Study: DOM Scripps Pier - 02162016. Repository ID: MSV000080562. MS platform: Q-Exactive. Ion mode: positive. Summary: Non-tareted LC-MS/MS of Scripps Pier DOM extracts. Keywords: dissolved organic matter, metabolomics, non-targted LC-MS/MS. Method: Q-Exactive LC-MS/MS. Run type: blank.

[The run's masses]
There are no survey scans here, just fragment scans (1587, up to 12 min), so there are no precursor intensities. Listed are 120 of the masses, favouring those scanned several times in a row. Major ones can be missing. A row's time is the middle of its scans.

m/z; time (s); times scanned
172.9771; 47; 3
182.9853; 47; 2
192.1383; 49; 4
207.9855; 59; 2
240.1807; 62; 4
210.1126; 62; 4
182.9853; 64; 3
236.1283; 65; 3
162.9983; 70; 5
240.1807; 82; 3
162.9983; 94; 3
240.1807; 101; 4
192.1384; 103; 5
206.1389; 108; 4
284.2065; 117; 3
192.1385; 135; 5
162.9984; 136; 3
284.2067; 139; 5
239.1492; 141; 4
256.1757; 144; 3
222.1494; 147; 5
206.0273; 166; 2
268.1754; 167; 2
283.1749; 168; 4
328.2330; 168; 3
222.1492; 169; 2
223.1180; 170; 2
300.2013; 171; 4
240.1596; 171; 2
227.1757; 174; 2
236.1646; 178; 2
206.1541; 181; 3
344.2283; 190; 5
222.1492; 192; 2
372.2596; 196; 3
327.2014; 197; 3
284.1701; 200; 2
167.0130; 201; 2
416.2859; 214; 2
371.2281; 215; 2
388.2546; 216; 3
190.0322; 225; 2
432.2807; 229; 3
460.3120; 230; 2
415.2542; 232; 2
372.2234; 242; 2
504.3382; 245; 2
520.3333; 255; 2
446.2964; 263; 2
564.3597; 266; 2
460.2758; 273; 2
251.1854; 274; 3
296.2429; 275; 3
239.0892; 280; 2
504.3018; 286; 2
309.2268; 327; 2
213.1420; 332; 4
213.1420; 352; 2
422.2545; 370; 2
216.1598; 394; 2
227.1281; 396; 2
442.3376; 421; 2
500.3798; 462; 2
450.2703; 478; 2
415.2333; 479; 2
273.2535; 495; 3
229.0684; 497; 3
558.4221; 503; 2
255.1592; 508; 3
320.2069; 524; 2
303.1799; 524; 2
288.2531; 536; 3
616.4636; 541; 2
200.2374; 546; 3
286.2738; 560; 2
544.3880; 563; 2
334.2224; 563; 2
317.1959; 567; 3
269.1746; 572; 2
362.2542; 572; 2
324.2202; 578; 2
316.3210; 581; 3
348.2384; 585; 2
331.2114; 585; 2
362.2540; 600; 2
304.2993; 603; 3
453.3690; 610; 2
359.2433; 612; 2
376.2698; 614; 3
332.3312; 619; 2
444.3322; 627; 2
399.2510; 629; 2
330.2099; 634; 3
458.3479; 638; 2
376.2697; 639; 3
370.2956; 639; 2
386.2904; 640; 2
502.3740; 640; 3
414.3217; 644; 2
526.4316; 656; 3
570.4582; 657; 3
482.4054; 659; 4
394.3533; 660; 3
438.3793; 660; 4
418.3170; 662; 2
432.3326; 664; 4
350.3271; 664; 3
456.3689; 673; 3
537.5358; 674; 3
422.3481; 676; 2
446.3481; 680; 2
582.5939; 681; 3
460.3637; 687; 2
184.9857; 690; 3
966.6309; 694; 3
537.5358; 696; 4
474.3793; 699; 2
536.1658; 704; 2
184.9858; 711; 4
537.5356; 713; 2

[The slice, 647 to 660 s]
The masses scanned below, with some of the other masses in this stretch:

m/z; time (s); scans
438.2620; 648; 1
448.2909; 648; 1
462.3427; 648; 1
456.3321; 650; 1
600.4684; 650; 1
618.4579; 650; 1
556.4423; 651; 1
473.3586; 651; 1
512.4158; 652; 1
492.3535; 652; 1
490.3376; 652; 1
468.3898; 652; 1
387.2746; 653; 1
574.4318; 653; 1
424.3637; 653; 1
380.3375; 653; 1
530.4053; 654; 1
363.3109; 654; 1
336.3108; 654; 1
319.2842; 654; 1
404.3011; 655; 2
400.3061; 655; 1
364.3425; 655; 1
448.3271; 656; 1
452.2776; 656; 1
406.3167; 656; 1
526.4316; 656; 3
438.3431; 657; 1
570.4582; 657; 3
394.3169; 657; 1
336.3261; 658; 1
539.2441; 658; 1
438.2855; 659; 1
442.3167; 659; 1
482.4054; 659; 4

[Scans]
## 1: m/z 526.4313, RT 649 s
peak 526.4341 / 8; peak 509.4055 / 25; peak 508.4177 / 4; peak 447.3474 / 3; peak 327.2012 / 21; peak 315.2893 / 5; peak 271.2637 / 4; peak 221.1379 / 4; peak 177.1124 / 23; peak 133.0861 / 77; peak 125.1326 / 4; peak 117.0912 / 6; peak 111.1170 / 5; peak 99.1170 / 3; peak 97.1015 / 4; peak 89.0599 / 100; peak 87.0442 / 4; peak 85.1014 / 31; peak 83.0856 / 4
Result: C27H60NO8+; most likely C27H56O8 as [M+NH4]+. No structure assigned. Class: Organooxygen compounds.
Ranked candidates for C27H56O8 [M+NH4]+: CCCCCCCCCCCCCOCCOCCOCCOCCOCCOCCOCCO, p=0.19; CCCCCCCCCCCC(C)OCCOCCOCCOCCOCCOCCOCCO (in silico), p=0.10; none of these, p=0.71
Peaks: 526.4341 C27H60NO8+ (precursor); 509.4055 C27H57O8+ loss of NH3; 327.2012 C14H31O8+; 271.2637 C17H35O2+; 117.0912 C6H13O2+; 111.1170 C8H15+; 97.1015 C7H13+; 85.1014 C6H13+; 83.0856 C6H11+

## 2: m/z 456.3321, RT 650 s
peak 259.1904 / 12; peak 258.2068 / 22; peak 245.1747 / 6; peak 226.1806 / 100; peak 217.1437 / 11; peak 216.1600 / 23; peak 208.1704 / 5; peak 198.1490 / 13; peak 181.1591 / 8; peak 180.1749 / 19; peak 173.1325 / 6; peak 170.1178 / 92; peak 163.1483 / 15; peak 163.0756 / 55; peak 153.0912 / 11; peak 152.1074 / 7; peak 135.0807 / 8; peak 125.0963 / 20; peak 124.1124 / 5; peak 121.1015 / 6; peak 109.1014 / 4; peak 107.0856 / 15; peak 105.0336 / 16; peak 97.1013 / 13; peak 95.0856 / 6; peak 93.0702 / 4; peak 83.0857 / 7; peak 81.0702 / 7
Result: Tentative composition C25H46NO6+.
Peaks: 259.1904 C14H27O4+; 258.2068 C14H28NO3+; 245.1747 C13H25O4+; 226.1806 C13H24NO2+; 217.1437 C11H21O4+; 216.1600 C11H22NO3+; 208.1704 C13H22NO+; 198.1490 C11H20NO2+; 181.1591 C12H21O+; 180.1749 C12H22N+; 173.1325 C13H17+; 170.1178 C9H16NO2+; 163.1483 C12H19+; 163.0756 C10H11O2+; 153.0912 C9H13O2+; 152.1074 C9H14NO+; 135.0807 C9H11O+; 125.0963 C8H13O+; 124.1124 C8H14N+; 121.1015 C9H13+; 109.1014 C8H13+; 107.0856 C8H11+; 105.0336 C7H5O+; 97.1013 C7H13+; 95.0856 C7H11+; 93.0702 C7H9+; 83.0857 C6H11+; 81.0702 C6H9+

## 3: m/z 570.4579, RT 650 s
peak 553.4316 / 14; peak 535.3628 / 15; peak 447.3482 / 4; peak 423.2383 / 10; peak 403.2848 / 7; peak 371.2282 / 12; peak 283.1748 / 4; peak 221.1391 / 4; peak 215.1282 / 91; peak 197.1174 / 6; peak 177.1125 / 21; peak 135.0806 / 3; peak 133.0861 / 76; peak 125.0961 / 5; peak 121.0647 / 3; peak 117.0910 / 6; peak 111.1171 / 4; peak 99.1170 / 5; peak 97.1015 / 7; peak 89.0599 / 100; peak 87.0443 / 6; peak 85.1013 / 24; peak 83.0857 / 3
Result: C29H64NO9+; most likely C29H60O9 as [M+NH4]+. No structure assigned. Class: Organooxygen compounds.
Peaks: 553.4316 C29H61O9+ loss of NH3; 371.2282 C16H35O9+; 221.1391 C10H21O5+; 215.1282 C11H19O4+; 197.1174 C11H17O3+; 177.1125 C8H17O4+; 133.0861 C6H13O3+; 125.0961 C8H13O+; 117.0910 C6H13O2+; 111.1171 C8H15+; 99.1170 C7H15+; 97.1015 C7H13+; 89.0599 C4H9O2+; 87.0443 C4H7O2+; 85.1013 C6H13+

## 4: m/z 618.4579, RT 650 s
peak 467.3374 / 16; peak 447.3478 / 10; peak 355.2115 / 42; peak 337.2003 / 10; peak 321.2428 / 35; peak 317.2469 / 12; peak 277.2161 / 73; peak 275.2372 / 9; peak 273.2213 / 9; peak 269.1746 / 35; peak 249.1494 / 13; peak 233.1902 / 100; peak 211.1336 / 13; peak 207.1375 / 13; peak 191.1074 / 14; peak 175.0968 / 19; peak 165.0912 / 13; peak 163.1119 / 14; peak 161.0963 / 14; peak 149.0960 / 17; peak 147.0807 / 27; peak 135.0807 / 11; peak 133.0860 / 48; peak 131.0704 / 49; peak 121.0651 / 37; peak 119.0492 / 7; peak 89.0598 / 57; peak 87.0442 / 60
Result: C33H64NO9+; most likely C33H60O9 as [M+NH4]+. No structure assigned.
Peaks: 337.2003 C19H29O5+; 321.2428 C20H33O3+; 317.2469 C21H33O2+; 277.2161 C18H29O2+; 275.2372 C19H31O+; 273.2213 C19H29O+; 269.1746 C15H25O4+; 249.1494 C15H21O3+; 233.1902 C16H25O+; 211.1336 C12H19O3+; 207.1375 C13H19O2+; 191.1074 C12H15O2+; 175.0968 C8H15O4+; 165.0912 C10H13O2+; 163.1119 C11H15O+; 161.0963 C11H13O+; 149.0960 C10H13O+; 147.0807 C10H11O+; 135.0807 C9H11O+; 131.0704 C6H11O3+; 121.0651 C8H9O+; 119.0492 C8H7O+; 87.0442 C4H7O2+

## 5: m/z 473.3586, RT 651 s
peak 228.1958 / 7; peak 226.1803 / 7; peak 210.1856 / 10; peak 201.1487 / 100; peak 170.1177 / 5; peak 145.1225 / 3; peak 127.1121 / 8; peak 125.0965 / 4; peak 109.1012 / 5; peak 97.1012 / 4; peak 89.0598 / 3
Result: Tentative composition C25H49N2O6+.
Peaks: 228.1958 C13H26NO2+; 226.1803 C13H24NO2+; 210.1856 C13H24NO+; 201.1487 C11H21O3+; 170.1177 C9H16NO2+; 127.1121 C8H15O+; 109.1012 C8H13+

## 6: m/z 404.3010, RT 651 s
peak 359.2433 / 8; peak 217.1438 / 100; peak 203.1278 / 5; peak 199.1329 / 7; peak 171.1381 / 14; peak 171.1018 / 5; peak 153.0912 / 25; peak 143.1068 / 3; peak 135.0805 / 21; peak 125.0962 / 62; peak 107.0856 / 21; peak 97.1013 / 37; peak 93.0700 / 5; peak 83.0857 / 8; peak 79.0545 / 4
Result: C21H42NO6+; most likely C21H38O6 as [M+NH4]+. No structure assigned. Class: Fatty Acyls.
Ranked candidates for C21H38O6 [M+NH4]+: CCOC(=O)CCCCCCCOC(=O)CCCCCCCC(=O)OCC (in silico), p=0.12; CCOC(=O)CCCCCCCC(=O)OCCCCCCCCCC(=O)O (in silico), p=0.07; none of these, p=0.81
Peaks: 359.2433 C19H35O6+ loss of C2H7N; 217.1438 C11H21O4+; 203.1278 C10H19O4+; 199.1329 C11H19O3+; 171.1381 C10H19O2+; 171.1018 C9H15O3+; 153.0912 C9H13O2+; 135.0805 C9H11O+; 125.0962 C8H13O+; 107.0856 C8H11+; 97.1013 C7H13+; 93.0700 C7H9+; 83.0857 C6H11+

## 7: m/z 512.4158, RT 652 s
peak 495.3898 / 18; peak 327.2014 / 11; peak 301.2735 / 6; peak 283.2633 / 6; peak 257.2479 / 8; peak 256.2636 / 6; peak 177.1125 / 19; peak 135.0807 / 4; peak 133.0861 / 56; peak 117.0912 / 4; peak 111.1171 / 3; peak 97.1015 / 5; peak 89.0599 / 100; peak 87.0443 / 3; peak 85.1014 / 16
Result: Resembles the [M+NH4]+ spectrum of Polidocanol (CCCCCCCCCCCCOCCOCCOCCOCCOCCOCCOCCOCCOCCO, m/z 600.4681); the precursor differs by -C4H8O2. 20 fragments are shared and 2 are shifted. Formula C26H54O8, [M+NH4]+. Treat the relationship as a lead only.
Peaks: 495.3898 C26H55O8+ loss of NH3; 327.2014 C14H31O8+; 257.2479 C16H33O2+; 177.1125 C8H17O4+; 133.0861 C6H13O3+; 117.0912 C6H13O2+; 111.1171 C8H15+; 97.1015 C7H13+; 89.0599 C4H9O2+; 87.0443 C4H7O2+; 85.1014 C6H13+

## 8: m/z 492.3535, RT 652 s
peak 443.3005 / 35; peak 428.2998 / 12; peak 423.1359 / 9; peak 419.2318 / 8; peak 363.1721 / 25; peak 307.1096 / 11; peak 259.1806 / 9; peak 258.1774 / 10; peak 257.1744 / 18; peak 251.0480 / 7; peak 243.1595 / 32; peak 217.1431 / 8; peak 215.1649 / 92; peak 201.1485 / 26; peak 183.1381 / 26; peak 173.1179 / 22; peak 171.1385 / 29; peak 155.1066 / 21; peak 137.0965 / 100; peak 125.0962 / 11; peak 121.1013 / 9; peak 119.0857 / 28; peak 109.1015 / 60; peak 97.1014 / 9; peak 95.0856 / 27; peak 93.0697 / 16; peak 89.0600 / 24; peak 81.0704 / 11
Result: C25H50NO8+; most likely C25H46O8 as [M+NH4]+. No structure assigned.
Peaks: 443.3005 C24H43O7+; 428.2998 C23H42NO6+; 257.1744 C14H25O4+; 243.1595 C13H23O4+; 217.1431 C11H21O4+; 215.1649 C12H23O3+; 201.1485 C11H21O3+; 183.1381 C11H19O2+; 173.1179 C9H17O3+; 171.1385 C10H19O2+; 155.1066 C9H15O2+; 137.0965 C9H13O+; 125.0962 C8H13O+; 121.1013 C9H13+; 119.0857 C9H11+; 109.1015 C8H13+; 97.1014 C7H13+; 95.0856 C7H11+; 93.0697 C7H9+; 89.0600 C4H9O2+; 81.0704 C6H9+

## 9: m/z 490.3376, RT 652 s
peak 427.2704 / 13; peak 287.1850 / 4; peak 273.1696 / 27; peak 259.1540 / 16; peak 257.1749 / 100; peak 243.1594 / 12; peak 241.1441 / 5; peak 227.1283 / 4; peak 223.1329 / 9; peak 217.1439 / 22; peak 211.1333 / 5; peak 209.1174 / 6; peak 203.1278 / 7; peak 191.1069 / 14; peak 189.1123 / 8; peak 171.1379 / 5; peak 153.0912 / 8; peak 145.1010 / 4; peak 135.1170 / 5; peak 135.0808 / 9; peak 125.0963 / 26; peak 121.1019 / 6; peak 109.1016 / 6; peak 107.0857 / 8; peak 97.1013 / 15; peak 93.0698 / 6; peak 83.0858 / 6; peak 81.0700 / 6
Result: Ion formula C25H48NO8+; adduct and structure open.
Peaks: 427.2704 C23H39O7+; 287.1850 C15H27O5+; 273.1696 C14H25O5+; 259.1540 C13H23O5+; 257.1749 C14H25O4+; 243.1594 C13H23O4+; 241.1441 C13H21O4+; 223.1329 C13H19O3+; 217.1439 C11H21O4+; 211.1333 C12H19O3+; 209.1174 C12H17O3+; 203.1278 C10H19O4+; 191.1069 C12H15O2+; 189.1123 C9H17O4+; 171.1379 C10H19O2+; 153.0912 C9H13O2+; 145.1010 C11H13+; 135.1170 C10H15+; 135.0808 C9H11O+; 125.0963 C8H13O+; 121.1019 C9H13+; 109.1016 C8H13+; 107.0857 C8H11+; 97.1013 C7H13+; 93.0698 C7H9+; 83.0858 C6H11+; 81.0700 C6H9+

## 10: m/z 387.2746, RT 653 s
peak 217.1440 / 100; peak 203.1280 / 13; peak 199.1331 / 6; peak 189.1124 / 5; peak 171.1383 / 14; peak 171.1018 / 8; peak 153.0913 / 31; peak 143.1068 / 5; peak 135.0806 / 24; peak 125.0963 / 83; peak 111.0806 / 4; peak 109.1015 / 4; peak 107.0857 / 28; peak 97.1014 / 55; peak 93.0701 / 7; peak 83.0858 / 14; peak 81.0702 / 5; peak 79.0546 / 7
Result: Appears at about the same time as scan 6, and together they fit one molecule, C21H38O6, as [M+NH4]+ there and [M+H]+ here. The ion is then C21H39O6+.
Ranked candidates for C21H38O6 [M+H]+: CCOC(=O)CCCCCCCOC(=O)CCCCCCCC(=O)OCC (in silico), p=0.15; none of these, p=0.85
Peaks: 217.1440 C11H21O4+; 203.1280 C10H19O4+; 199.1331 C11H19O3+; 189.1124 C9H17O4+; 171.1383 C10H19O2+; 171.1018 C9H15O3+; 153.0913 C9H13O2+; 143.1068 C8H15O2+; 135.0806 C9H11O+; 125.0963 C8H13O+; 111.0806 C7H11O+; 109.1015 C8H13+; 107.0857 C8H11+; 97.1014 C7H13+; 93.0701 C7H9+; 83.0858 C6H11+; 81.0702 C6H9+; 79.0546 C6H7+

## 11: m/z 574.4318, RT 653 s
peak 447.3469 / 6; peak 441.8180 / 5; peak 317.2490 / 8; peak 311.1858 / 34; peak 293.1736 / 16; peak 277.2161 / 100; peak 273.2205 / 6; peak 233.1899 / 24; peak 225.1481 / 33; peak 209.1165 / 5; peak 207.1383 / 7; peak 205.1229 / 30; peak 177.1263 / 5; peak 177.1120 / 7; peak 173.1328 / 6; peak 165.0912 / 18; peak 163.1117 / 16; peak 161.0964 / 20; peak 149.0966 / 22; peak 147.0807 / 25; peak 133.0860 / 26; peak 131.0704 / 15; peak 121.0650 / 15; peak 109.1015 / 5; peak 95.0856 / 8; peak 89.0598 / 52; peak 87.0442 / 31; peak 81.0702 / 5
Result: C31H60NO8+; most likely C31H56O8 as [M+NH4]+. No structure assigned.
Peaks: 447.3469 C28H47O4+; 311.1858 C17H27O5+; 277.2161 C18H29O2+; 233.1899 C16H25O+; 225.1481 C13H21O3+; 207.1383 C13H19O2+; 205.1229 C13H17O2+; 173.1328 C13H17+; 165.0912 C10H13O2+; 163.1117 C11H15O+; 161.0964 C11H13O+; 149.0966 C10H13O+; 147.0807 C10H11O+; 131.0704 C6H11O3+; 121.0650 C8H9O+; 109.1015 C8H13+; 95.0856 C7H11+; 87.0442 C4H7O2+; 81.0702 C6H9+

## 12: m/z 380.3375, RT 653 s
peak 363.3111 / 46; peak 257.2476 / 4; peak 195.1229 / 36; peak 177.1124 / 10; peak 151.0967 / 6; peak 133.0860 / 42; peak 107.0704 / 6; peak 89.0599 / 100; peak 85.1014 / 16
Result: Likely 3,6,9,12-Tetraoxatetracosan-1-ol, CCCCCCCCCCCCOCCOCCOCCOCCO or a close isomer (C20H42O5, [M+NH4]+). Class: Organooxygen compounds.
Peaks: 363.3111 C20H43O5+ loss of NH3; 195.1229 C8H19O5+; 151.0967 C6H15O4+; 107.0704 C4H11O3+; 85.1014 C6H13+

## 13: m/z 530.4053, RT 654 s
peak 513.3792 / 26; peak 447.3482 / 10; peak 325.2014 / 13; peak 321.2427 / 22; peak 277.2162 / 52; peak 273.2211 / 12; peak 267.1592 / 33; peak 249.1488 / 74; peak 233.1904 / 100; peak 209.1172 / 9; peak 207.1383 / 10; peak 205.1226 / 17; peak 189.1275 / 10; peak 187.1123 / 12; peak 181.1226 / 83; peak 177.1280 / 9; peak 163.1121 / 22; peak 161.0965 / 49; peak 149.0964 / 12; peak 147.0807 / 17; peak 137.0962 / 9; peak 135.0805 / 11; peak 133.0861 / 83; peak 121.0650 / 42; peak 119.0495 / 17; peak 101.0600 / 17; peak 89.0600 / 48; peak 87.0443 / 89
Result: C29H56NO7+; most likely C29H52O7 as [M+NH4]+. No structure assigned.
Peaks: 513.3792 C29H53O7+ loss of NH3; 447.3482 C28H47O4+; 277.2162 C18H29O2+; 273.2211 C19H29O+; 267.1592 C15H23O4+; 249.1488 C15H21O3+; 233.1904 C16H25O+; 209.1172 C12H17O3+; 207.1383 C13H19O2+; 205.1226 C13H17O2+; 189.1275 C13H17O+; 187.1123 C13H15O+; 181.1226 C11H17O2+; 177.1280 C12H17O+; 163.1121 C11H15O+; 161.0965 C11H13O+; 149.0964 C10H13O+; 147.0807 C10H11O+; 137.0962 C9H13O+; 135.0805 C9H11O+; 121.0650 C8H9O+; 119.0495 C8H7O+; 101.0600 C5H9O2+; 87.0443 C4H7O2+

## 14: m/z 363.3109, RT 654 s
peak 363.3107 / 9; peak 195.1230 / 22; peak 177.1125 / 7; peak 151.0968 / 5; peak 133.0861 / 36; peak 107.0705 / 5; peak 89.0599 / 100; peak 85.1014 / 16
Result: Appears at about the same time as scan 12, and the two masses fit one molecule, C20H42O5, as [M+NH4]+ there and [M+H]+ here. That would make the ion C20H43O5+.
Peaks: 363.3107 C20H43O5+ (precursor); 195.1230 C8H19O5+; 151.0968 C6H15O4+; 107.0705 C4H11O3+; 85.1014 C6H13+

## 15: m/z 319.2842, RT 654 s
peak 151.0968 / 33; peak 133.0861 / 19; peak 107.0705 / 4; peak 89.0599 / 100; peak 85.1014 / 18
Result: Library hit: Triethylene Glycol Monododecyl Ether; C18H38O4; [M+H]+; CCCCCCCCCCCCOCCOCCOCCO. Chain, branch and double-bond positions are not determined.
Peaks: 151.0968 C6H15O4+; 107.0705 C4H11O3+; 85.1014 C6H13+

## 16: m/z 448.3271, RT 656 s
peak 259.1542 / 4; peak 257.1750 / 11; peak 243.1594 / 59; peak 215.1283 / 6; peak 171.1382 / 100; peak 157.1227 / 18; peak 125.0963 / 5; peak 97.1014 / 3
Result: Tentative composition C23H46NO7+.
Peaks: 259.1542 C13H23O5+; 257.1750 C14H25O4+; 243.1594 C13H23O4+; 215.1283 C11H19O4+; 171.1382 C10H19O2+; 157.1227 C9H17O2+; 125.0963 C8H13O+

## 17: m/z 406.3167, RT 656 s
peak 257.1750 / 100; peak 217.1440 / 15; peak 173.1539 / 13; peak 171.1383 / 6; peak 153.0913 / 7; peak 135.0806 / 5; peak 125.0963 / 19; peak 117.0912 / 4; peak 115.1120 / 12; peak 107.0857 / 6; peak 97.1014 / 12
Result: Ion formula C21H44NO6+; adduct and structure open. A better scan would help confirm this. Some main peaks are unassigned, so the spectrum may be mixed.

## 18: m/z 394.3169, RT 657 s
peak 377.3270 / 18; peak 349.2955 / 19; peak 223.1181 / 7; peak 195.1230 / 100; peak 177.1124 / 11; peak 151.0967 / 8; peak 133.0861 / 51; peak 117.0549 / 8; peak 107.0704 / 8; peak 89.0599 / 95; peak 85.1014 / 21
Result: C20H44NO6+; most likely C20H40O6 as [M+NH4]+. No structure assigned. Class: Carboxylic acids and derivatives.
Ranked candidates for C20H40O6 [M+NH4]+: CCCCCCCCCCCOCCOCCOCCOCCOC=O (in silico), p=0.11; CCCCCCCCC=COCCOCCOCCOCCOCCO (in silico), p=0.03; none of these, p=0.86
Peaks: 349.2955 C19H41O5+ loss of CH3NO; 223.1181 C9H19O6+; 195.1230 C8H19O5+; 177.1124 C8H17O4+; 151.0967 C6H15O4+; 133.0861 C6H13O3+; 117.0549 C5H9O3+; 107.0704 C4H11O3+; 89.0599 C4H9O2+; 85.1014 C6H13+

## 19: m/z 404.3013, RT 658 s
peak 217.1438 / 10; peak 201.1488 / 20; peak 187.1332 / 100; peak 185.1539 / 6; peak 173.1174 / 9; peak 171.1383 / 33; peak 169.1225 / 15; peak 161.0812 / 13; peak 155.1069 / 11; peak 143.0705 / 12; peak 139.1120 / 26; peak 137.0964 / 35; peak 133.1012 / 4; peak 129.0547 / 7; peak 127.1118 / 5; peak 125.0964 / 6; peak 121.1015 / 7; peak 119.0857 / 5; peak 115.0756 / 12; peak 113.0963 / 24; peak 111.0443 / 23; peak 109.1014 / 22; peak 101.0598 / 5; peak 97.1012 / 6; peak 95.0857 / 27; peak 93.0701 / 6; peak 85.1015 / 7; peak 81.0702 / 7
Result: Tentative composition C21H42NO6+.
Peaks: 217.1438 C11H21O4+; 201.1488 C11H21O3+; 187.1332 C10H19O3+; 185.1539 C11H21O2+; 173.1174 C9H17O3+; 171.1383 C10H19O2+; 169.1225 C10H17O2+; 161.0812 C7H13O4+; 155.1069 C9H15O2+; 143.0705 C7H11O3+; 139.1120 C9H15O+; 137.0964 C9H13O+; 133.1012 C10H13+; 129.0547 C6H9O3+; 127.1118 C8H15O+; 125.0964 C8H13O+; 121.1015 C9H13+; 119.0857 C9H11+; 115.0756 C6H11O2+; 113.0963 C7H13O+; 111.0443 C6H7O2+; 109.1014 C8H13+; 101.0598 C5H9O2+; 97.1012 C7H13+; 95.0857 C7H11+; 93.0701 C7H9+; 85.1015 C6H13+; 81.0702 C6H9+

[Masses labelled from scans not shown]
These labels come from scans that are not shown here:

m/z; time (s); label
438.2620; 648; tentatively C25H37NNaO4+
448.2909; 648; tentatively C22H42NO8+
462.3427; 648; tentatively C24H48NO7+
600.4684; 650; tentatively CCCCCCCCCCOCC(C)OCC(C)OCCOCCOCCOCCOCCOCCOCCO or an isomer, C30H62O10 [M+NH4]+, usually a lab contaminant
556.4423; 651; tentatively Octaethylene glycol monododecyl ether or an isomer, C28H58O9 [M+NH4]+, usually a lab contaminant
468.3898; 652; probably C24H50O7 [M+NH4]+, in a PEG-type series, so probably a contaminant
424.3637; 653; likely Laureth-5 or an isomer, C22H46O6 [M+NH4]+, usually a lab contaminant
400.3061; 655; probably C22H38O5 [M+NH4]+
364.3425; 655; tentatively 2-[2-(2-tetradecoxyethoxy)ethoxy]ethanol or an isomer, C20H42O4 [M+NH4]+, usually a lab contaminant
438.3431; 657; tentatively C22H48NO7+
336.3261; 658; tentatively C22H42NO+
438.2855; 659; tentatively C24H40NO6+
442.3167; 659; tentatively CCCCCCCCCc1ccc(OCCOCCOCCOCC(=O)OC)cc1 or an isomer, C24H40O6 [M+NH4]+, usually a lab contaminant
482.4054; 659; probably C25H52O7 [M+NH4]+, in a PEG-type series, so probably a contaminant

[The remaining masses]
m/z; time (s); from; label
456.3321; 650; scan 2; tentatively C25H46NO6+
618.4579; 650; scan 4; probably C33H60O9 [M+NH4]+
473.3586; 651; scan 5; tentatively C25H49N2O6+
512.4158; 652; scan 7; probably C26H54O8 [M+NH4]+, in a PEG-type series, so probably a contaminant
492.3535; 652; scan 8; probably C25H46O8 [M+NH4]+
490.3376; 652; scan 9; C25H48NO8+
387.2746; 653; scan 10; probably C21H38O6 [M+H]+
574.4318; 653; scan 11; probably C31H56O8 [M+NH4]+
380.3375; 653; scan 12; likely 3,6,9,12-Tetraoxatetracosan-1-ol or an isomer, C20H42O5 [M+NH4]+, usually a lab contaminant
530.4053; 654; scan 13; probably C29H52O7 [M+NH4]+
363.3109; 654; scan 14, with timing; probably [M+H]+ of the molecule that gives 380.3375 (likely 3,6,9,12-Tetraoxatetracosan-1-ol or an isomer), usually a lab contaminant
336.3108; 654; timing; probably [M+NH4]+ of the molecule that gives 319.2842 (putatively Triethylene Glycol Monododecyl Ether or an isomer), usually a lab contaminant
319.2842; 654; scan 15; putatively Triethylene Glycol Monododecyl Ether or an isomer, C18H38O4 [M+H]+, usually a lab contaminant
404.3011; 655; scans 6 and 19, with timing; probably [M+NH4]+ of the molecule that gives 387.2746 (C21H38O6)
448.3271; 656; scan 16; tentatively C23H46NO7+
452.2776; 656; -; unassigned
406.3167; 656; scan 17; probably C21H44NO6+ (the spectrum may be mixed)
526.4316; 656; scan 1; probably C27H56O8 [M+NH4]+, in a PEG-type series, so probably a contaminant
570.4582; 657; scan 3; probably C29H60O9 [M+NH4]+, in a PEG-type series, so probably a contaminant
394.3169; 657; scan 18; probably C20H40O6 [M+NH4]+
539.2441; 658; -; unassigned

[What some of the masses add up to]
- At 653 s, 2 masses probably come from one molecule, C21H38O6: 387.2746 [M+H]+ and 404.3011 [M+NH4]+.
- At 653 s, 2 masses probably come from one molecule, likely 3,6,9,12-Tetraoxatetracosan-1-ol or an isomer (C20H42O5), usually a lab contaminant: 380.3375 [M+NH4]+ and 363.3109 [M+H]+.
- At 654 s, 2 masses probably come from one molecule, putatively Triethylene Glycol Monododecyl Ether or an isomer (C18H38O4), usually a lab contaminant: 319.2842 [M+H]+ and 336.3108 [M+NH4]+.